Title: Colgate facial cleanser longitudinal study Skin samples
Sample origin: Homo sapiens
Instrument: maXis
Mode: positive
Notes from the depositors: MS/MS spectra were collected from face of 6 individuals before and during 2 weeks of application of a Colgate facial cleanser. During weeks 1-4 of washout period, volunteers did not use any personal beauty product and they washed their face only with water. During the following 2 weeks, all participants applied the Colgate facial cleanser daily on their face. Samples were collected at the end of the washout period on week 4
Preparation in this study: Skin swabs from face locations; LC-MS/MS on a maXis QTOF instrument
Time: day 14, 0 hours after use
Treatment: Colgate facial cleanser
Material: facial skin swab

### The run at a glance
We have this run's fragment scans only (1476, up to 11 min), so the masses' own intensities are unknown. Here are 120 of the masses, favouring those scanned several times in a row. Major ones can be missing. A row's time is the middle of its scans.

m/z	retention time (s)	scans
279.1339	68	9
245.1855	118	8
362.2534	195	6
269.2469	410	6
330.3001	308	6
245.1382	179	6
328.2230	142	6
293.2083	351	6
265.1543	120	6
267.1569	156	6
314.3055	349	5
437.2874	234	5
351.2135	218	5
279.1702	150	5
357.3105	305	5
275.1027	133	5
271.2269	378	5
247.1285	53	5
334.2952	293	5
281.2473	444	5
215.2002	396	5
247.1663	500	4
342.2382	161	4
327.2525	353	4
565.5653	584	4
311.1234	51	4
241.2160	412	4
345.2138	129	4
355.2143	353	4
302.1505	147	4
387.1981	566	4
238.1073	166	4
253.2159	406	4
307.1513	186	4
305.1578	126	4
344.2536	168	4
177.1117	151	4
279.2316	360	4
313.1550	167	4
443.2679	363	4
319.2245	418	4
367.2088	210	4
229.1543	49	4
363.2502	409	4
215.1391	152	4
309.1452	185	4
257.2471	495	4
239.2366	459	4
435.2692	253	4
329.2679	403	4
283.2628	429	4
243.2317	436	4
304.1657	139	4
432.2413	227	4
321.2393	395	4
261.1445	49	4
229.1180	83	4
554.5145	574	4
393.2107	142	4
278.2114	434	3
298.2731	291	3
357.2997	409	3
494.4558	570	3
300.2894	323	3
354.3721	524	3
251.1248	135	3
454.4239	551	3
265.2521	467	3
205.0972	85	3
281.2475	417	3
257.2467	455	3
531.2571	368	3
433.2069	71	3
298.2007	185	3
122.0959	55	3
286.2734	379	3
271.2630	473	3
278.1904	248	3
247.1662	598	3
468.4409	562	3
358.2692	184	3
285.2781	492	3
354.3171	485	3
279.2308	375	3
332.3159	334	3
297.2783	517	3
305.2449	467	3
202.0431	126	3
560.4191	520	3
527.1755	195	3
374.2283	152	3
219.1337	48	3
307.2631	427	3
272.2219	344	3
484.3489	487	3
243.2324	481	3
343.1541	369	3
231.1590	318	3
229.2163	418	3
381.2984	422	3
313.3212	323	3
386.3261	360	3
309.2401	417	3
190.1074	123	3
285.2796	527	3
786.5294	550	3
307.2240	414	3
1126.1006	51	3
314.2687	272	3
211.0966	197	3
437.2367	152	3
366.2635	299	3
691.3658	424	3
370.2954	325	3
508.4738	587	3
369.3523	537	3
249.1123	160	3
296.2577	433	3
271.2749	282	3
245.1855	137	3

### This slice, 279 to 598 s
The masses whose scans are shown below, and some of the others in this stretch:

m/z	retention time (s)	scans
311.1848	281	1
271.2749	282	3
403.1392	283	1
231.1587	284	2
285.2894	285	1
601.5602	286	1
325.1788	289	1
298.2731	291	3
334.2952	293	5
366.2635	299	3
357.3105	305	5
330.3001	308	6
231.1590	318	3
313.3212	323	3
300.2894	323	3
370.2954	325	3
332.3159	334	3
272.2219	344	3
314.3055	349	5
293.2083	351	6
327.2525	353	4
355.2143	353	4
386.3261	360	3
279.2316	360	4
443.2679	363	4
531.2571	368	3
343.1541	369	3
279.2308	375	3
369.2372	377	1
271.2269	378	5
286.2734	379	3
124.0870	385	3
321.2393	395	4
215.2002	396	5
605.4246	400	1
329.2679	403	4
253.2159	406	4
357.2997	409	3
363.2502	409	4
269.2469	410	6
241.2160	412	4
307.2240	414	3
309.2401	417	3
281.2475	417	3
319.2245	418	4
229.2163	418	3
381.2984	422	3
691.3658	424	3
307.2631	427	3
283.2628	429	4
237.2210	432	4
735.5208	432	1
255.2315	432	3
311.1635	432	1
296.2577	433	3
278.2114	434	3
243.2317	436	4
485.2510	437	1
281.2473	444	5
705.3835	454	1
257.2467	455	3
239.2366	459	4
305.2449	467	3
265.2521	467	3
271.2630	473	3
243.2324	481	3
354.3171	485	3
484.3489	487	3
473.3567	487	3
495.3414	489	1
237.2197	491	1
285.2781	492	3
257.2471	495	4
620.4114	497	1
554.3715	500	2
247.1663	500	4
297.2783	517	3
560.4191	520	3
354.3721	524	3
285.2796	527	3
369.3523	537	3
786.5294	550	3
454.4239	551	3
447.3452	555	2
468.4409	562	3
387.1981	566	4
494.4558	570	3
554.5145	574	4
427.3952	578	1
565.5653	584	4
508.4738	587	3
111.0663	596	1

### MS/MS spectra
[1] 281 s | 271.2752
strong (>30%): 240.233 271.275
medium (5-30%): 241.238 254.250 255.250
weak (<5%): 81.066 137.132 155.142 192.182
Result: Likely formula C16H34N2O ([M+H]+, ion C16H35N2O+). This scan alone may not settle the call.
Peak assignments:
m/z 137.132 C10H17+
m/z 155.142 C10H19O+
m/z 240.233 C15H30NO+ (loss of CH5N)
m/z 271.275 C16H35N2O+ precursor
Chance of each structure for C16H34N2O [M+H]+:
N-[3-(methylamino)propyl]dodecanamide, CCCCCCCCCCCC(=O)NCCCNC (0.10)
something else (0.90)

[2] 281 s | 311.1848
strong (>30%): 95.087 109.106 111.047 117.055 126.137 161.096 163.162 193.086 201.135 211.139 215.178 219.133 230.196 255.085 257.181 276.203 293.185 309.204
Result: Small ions: 117.055 C5H9O3+.

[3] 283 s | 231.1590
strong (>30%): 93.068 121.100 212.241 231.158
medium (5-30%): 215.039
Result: Ion formula probably C12H23O4+.

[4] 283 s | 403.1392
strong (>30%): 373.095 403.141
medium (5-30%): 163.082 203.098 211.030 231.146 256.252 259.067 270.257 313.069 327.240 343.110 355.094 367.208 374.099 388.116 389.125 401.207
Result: Ion formula C21H23O8+; adduct and structure open. This scan alone may not settle the call.

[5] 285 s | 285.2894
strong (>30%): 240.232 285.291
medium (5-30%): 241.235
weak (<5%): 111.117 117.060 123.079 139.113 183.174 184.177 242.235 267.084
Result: Likely formula C17H36N2O ([M+H]+, ion C17H37N2O+). This scan alone may not settle the call.
Peak assignments:
m/z 183.174 C12H23O+
m/z 240.232 C15H30NO+ (loss of C2H7N)
m/z 285.291 C17H37N2O+ precursor
Chance of each structure for C17H36N2O [M+H]+:
N-[3-(Dimethylamino)propyl]dodecanamide, CCCCCCCCCCCC(=O)NCCCN(C)C (0.09)
N-[2-(dimethylamino)ethyl]tridecanamide, CCCCCCCCCCCCC(=O)NCCN(C)C (0.04)
N-[3-(ethylamino)propyl]dodecanamide, CCCCCCCCCCCC(=O)NCCCNCC (0.03)
something else (0.84)

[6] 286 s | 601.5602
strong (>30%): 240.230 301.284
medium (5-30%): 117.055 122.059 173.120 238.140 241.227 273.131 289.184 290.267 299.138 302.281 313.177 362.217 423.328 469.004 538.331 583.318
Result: Likely formula C17H36N2O2 ([2M+H]+, ion C34H73N4O4+). This ion alone may not settle the call.
Peak assignments:
m/z 117.055 C5H9O3+
m/z 122.059 C7H8NO+
m/z 241.227 C14H29N2O+
m/z 290.267 C16H36NO3+
m/z 301.284 C17H37N2O2+

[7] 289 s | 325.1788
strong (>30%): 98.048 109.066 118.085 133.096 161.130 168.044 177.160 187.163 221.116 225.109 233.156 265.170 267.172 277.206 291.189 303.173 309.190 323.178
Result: Small ions: 133.096 C5H13N2O2+, 118.085 C5H12NO2+.

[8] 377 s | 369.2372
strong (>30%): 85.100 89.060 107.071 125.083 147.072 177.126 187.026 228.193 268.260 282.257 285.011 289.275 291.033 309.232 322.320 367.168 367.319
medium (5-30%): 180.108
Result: Small ions: 89.060 C4H9O2+, 85.100 C6H13+.

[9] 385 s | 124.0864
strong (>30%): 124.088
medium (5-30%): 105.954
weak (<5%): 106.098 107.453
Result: Ion formula probably C6H10N3+. This scan alone may not settle the call.

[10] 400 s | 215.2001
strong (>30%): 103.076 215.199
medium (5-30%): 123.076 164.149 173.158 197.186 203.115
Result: Ion formula C13H27O2+; adduct and structure open. Possibly formed in the source.
Peak assignments:
m/z 103.076 C5H11O2+
m/z 215.199 C13H27O2+ precursor

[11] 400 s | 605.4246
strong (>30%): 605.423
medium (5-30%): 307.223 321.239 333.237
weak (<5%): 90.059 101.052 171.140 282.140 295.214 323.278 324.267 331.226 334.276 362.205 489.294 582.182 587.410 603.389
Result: Ion formula C30H62NaO10+; adduct and structure open. This ion alone may not settle the call.

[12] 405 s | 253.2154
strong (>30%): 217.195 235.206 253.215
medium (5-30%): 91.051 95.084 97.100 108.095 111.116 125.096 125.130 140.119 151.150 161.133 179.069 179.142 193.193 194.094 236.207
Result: Ion formula C16H29O2+; adduct and structure open.
Peak assignments:
m/z 95.084 C7H11+
m/z 97.100 C7H13+
m/z 111.116 C8H15+
m/z 125.096 C8H13O+
m/z 179.142 C12H19O+ (loss of C4H10O)
m/z 193.193 C14H25+ (loss of C2H4O2)
m/z 217.195 C16H25+ (loss of 2 H2O)
m/z 235.206 C16H27O+ (loss of H2O)
m/z 253.215 C16H29O2+ precursor

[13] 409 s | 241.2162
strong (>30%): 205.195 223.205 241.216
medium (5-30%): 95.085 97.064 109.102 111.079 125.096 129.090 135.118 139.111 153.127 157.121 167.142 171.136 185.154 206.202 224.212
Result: Likely formula C15H28O2 ([M+H]+, ion C15H29O2+).
Peak assignments:
m/z 95.085 C7H11+
m/z 97.064 C6H9O+
m/z 109.102 C8H13+
m/z 125.096 C8H13O+
m/z 129.090 C7H13O2+
m/z 139.111 C9H15O+
m/z 153.127 C10H17O+ (loss of C5H12O)
m/z 157.121 C9H17O2+ (loss of C6H12)
m/z 167.142 C11H19O+ (loss of C4H10O)
m/z 171.136 C10H19O2+ (loss of C5H10)
m/z 185.154 C11H21O2+ (loss of C4H8)
m/z 205.195 C15H25+ (loss of 2 H2O)
m/z 223.205 C15H27O+ (loss of H2O)
m/z 241.216 C15H29O2+ precursor

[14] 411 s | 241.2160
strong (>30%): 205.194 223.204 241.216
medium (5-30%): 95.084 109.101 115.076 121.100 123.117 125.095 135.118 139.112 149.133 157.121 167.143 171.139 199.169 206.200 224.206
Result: Likely formula C15H28O2 ([M+H]+, ion C15H29O2+).
Peak assignments:
m/z 109.101 C8H13+
m/z 115.076 C6H11O2+
m/z 121.100 C9H13+
m/z 123.117 C9H15+
m/z 125.095 C8H13O+
m/z 139.112 C9H15O+
m/z 157.121 C9H17O2+ (loss of C6H12)
m/z 167.143 C11H19O+ (loss of C4H10O)
m/z 199.169 C12H23O2+ (loss of C3H6)
m/z 205.194 C15H25+ (loss of 2 H2O)
m/z 223.204 C15H27O+ (loss of H2O)
m/z 241.216 C15H29O2+ precursor

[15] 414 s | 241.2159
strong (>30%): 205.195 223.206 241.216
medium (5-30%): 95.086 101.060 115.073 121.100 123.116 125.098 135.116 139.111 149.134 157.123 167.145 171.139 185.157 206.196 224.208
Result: Likely formula C15H28O2 ([M+H]+, ion C15H29O2+).
Peak assignments:
m/z 95.086 C7H11+
m/z 101.060 C5H9O2+
m/z 121.100 C9H13+
m/z 123.116 C9H15+
m/z 139.111 C9H15O+
m/z 157.123 C9H17O2+ (loss of C6H12)
m/z 205.195 C15H25+ (loss of 2 H2O)
m/z 223.206 C15H27O+ (loss of H2O)
m/z 241.216 C15H29O2+ precursor

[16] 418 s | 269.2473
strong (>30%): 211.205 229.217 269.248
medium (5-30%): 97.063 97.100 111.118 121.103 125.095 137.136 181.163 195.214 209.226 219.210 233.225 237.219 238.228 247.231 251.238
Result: Ion formula C17H33O2+; adduct and structure open.
Peak assignments:
m/z 97.100 C7H13+
m/z 125.095 C8H13O+
m/z 209.226 C15H29+ (loss of C2H4O2)
m/z 211.205 C14H27O+ (loss of C3H6O)
m/z 219.210 C16H27+
m/z 229.217 C14H29O2+ (loss of C3H4)
m/z 233.225 C17H29+ (loss of 2 H2O)
m/z 237.219 C16H29O+ (loss of CH4O)
m/z 251.238 C17H31O+ (loss of H2O)
m/z 269.248 C17H33O2+ precursor

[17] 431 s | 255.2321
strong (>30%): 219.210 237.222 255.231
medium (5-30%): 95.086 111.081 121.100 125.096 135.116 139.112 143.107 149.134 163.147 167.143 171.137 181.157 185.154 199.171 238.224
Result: Ion formula C16H31O2+; adduct and structure open.
Peak assignments:
m/z 95.086 C7H11+
m/z 111.081 C7H11O+
m/z 121.100 C9H13+
m/z 125.096 C8H13O+
m/z 135.116 C10H15+
m/z 139.112 C9H15O+
m/z 143.107 C8H15O2+
m/z 167.143 C11H19O+ (loss of C5H12O)
m/z 171.137 C10H19O2+ (loss of C6H12)
m/z 185.154 C11H21O2+ (loss of C5H10)
m/z 219.210 C16H27+ (loss of 2 H2O)
m/z 237.222 C16H29O+ (loss of H2O)
m/z 255.231 C16H31O2+ precursor

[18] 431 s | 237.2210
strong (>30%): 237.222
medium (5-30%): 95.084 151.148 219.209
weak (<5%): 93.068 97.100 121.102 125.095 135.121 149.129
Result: Ion formula C16H29O+; adduct and structure open. Possibly formed in the source.
Peak assignments:
m/z 97.100 C7H13+
m/z 121.102 C9H13+
m/z 125.095 C8H13O+
m/z 151.148 C11H19+ (loss of C5H10O)
m/z 219.209 C16H27+ (loss of H2O)
m/z 237.222 C16H29O+ precursor

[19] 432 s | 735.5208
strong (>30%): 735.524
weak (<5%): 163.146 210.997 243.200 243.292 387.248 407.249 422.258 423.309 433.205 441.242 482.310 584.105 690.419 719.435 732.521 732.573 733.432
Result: Ion formula probably C37H76NaO12+. This ion alone may not settle the call.

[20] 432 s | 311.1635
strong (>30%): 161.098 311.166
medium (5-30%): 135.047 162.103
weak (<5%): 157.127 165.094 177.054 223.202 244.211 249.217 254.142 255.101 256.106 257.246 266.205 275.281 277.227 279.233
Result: Ion formula C20H23O3+; adduct and structure open.

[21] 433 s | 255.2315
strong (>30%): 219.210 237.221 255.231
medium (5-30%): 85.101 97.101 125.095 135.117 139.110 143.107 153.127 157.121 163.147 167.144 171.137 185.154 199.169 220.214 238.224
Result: Ion formula C16H31O2+; adduct and structure open.
Peak assignments:
m/z 85.101 C6H13+
m/z 97.101 C7H13+
m/z 125.095 C8H13O+
m/z 135.117 C10H15+
m/z 139.110 C9H15O+
m/z 143.107 C8H15O2+
m/z 153.127 C10H17O+
m/z 157.121 C9H17O2+ (loss of C7H14)
m/z 167.144 C11H19O+ (loss of C5H12O)
m/z 171.137 C10H19O2+ (loss of C6H12)
m/z 185.154 C11H21O2+ (loss of C5H10)
m/z 199.169 C12H23O2+ (loss of C4H8)
m/z 219.210 C16H27+ (loss of 2 H2O)
m/z 237.221 C16H29O+ (loss of H2O)
m/z 255.231 C16H31O2+ precursor

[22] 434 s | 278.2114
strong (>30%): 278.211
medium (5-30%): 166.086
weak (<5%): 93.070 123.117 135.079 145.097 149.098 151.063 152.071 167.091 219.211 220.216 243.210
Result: 2-Ethylhexyl 4-(dimethylamino)benzoate, CCCCC(CC)COC(=O)c1ccc(N(C)C)cc1; C17H27NO2, [M+H]+. No standard was run. Class: Benzene and substituted derivatives.
Peak assignments:
m/z 166.086 C9H12NO2+ (piece *OC(=O)c1ccc(N(C)C)cc1)
m/z 219.211 C16H27+ (loss of CHNO2)
m/z 278.211 C17H28NO2+ precursor
Chance of each structure for C17H27NO2 [M+H]+:
2-Ethylhexyl 4-(dimethylamino)benzoate, CCCCC(CC)COC(=O)c1ccc(N(C)C)cc1 (0.94)
something else (0.06)

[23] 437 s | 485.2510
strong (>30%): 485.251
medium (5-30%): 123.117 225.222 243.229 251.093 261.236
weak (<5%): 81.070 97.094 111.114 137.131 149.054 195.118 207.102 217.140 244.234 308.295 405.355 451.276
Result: Small ions: 123.117 C9H15+, 81.070 C6H9+.

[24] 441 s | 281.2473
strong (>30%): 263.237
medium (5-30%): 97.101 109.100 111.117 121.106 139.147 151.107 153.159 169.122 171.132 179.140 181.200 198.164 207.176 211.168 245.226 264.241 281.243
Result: Ion formula C18H33O2+; adduct and structure open. Class: Fatty Acyls.
Peak assignments:
m/z 97.101 C7H13+
m/z 109.100 C8H13+
m/z 111.117 C8H15+
m/z 139.147 C10H19+
m/z 169.122 C10H17O2+
m/z 207.176 C14H23O+ (loss of C4H10O)
m/z 211.168 C13H23O2+ (loss of C5H10)
m/z 245.226 C18H29+ (loss of 2 H2O)
m/z 263.237 C18H31O+ (loss of H2O)

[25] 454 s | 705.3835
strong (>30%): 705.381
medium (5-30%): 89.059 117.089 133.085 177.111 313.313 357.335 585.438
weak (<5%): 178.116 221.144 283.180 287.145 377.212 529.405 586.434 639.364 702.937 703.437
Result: Small ions: 89.059 C4H9O2+.

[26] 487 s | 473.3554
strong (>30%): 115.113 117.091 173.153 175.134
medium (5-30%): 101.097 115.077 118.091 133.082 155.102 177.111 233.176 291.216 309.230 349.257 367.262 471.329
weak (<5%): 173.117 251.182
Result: Small ions: 115.113 C7H15O+, 101.097 C6H13O+.

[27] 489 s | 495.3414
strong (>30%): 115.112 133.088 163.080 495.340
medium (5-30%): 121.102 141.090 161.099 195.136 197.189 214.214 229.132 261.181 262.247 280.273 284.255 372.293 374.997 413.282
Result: Ion formula probably C30H48NaO4+. This ion alone may not settle the call.

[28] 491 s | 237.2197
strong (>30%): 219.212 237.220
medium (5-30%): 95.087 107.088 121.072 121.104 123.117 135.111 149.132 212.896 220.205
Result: Ion formula C16H29O+; adduct and structure open.

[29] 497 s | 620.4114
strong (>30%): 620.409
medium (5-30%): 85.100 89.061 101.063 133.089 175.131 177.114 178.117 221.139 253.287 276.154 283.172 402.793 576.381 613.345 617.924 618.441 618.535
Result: Small ions: 89.061 C4H9O2+, 85.100 C6H13+.

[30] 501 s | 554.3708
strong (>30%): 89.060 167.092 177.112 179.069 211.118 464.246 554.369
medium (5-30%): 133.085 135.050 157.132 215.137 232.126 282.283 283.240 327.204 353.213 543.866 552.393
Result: Ion formula probably C30H52NO8+. The call may need more than this one scan.

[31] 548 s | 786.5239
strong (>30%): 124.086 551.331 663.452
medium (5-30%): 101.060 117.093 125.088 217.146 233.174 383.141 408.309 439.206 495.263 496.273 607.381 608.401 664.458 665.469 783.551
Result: Unknown.

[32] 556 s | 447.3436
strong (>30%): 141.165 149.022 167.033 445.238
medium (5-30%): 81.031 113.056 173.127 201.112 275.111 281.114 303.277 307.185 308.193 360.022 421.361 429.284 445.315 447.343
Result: Ion formula C28H47O4+; adduct and structure open. This scan alone may not settle the call.
Peak assignments:
m/z 141.165 C10H21+
m/z 149.022 C8H5O3+
m/z 167.033 C8H7O4+
m/z 201.112 C10H17O4+
m/z 447.343 C28H47O4+ precursor

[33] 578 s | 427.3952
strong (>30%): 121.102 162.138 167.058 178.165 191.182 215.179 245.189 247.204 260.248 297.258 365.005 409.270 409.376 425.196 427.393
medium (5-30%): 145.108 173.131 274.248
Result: Ion formula C30H51O+; adduct and structure open. This scan alone may not settle the call.

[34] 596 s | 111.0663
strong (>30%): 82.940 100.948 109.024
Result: Likely formula C4H6N4 ([M+H]+, ion C4H7N4+).

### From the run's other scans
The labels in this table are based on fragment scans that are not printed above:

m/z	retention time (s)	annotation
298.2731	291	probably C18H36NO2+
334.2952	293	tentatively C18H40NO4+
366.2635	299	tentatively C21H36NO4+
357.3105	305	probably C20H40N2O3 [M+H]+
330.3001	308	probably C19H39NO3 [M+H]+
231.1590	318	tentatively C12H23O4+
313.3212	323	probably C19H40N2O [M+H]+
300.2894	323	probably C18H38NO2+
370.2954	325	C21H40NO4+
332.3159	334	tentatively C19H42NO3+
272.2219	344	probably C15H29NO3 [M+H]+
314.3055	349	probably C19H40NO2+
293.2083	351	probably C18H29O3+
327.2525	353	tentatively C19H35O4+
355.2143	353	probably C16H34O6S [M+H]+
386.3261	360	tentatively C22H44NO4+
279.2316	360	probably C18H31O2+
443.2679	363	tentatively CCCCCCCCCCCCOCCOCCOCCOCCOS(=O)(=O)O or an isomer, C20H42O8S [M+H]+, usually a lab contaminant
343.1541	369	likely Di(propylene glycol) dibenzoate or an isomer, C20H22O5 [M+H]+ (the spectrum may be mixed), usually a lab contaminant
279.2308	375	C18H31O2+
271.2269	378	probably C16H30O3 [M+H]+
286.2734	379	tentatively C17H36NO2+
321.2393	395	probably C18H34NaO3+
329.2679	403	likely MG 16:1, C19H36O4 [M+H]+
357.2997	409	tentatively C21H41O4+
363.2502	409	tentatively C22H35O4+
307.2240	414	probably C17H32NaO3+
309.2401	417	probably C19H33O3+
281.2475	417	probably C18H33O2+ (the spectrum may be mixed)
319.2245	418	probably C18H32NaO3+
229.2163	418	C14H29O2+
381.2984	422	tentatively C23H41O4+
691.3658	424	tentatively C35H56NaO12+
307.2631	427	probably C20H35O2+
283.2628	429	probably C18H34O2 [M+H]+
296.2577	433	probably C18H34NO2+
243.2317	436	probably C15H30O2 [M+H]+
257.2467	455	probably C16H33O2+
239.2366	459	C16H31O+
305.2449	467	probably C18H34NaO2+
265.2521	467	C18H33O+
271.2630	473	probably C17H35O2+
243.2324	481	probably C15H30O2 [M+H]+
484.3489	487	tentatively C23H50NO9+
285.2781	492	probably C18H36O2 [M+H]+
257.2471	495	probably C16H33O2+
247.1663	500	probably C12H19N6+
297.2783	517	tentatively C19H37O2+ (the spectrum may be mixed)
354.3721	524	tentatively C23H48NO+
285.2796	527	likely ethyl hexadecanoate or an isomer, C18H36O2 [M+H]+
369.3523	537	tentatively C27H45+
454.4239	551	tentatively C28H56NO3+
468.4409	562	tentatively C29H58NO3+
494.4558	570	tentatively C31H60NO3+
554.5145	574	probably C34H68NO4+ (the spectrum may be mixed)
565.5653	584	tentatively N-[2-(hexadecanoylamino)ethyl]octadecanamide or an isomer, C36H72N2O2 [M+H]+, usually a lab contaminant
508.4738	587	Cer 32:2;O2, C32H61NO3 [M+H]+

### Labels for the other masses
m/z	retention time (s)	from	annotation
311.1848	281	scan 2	no label
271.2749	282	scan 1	probably C16H34N2O [M+H]+
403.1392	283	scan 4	probably C21H23O8+
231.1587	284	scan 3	tentatively C12H23O4+
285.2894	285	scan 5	probably C17H36N2O [M+H]+
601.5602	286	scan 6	probably C17H36N2O2 [2M+H]+
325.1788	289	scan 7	no label
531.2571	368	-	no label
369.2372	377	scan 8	no label
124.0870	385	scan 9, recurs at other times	tentatively C6H10N3+ (perhaps background, or a peak's tail)
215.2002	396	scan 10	C13H27O2+
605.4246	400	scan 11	probably C30H62NaO10+
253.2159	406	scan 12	C16H29O2+
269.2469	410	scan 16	C17H33O2+
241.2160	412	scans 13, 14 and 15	probably C15H28O2 [M+H]+
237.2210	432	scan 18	C16H29O+
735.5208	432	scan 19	tentatively C37H76NaO12+
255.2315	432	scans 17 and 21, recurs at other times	C16H31O2+ (perhaps background, or a peak's tail)
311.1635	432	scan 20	probably C20H23O3+
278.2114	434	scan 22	2-Ethylhexyl 4-(dimethylamino)benzoate, C17H27NO2 [M+H]+
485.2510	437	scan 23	no label
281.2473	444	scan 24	C18H33O2+
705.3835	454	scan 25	no label
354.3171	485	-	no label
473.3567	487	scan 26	no label
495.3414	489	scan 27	tentatively C30H48NaO4+
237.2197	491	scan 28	probably C16H29O+
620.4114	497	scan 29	no label
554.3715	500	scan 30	tentatively C30H52NO8+
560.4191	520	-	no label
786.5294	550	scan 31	no label
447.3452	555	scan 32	probably C28H47O4+
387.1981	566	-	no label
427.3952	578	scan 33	probably C30H51O+
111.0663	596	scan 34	probably C4H6N4 [M+H]+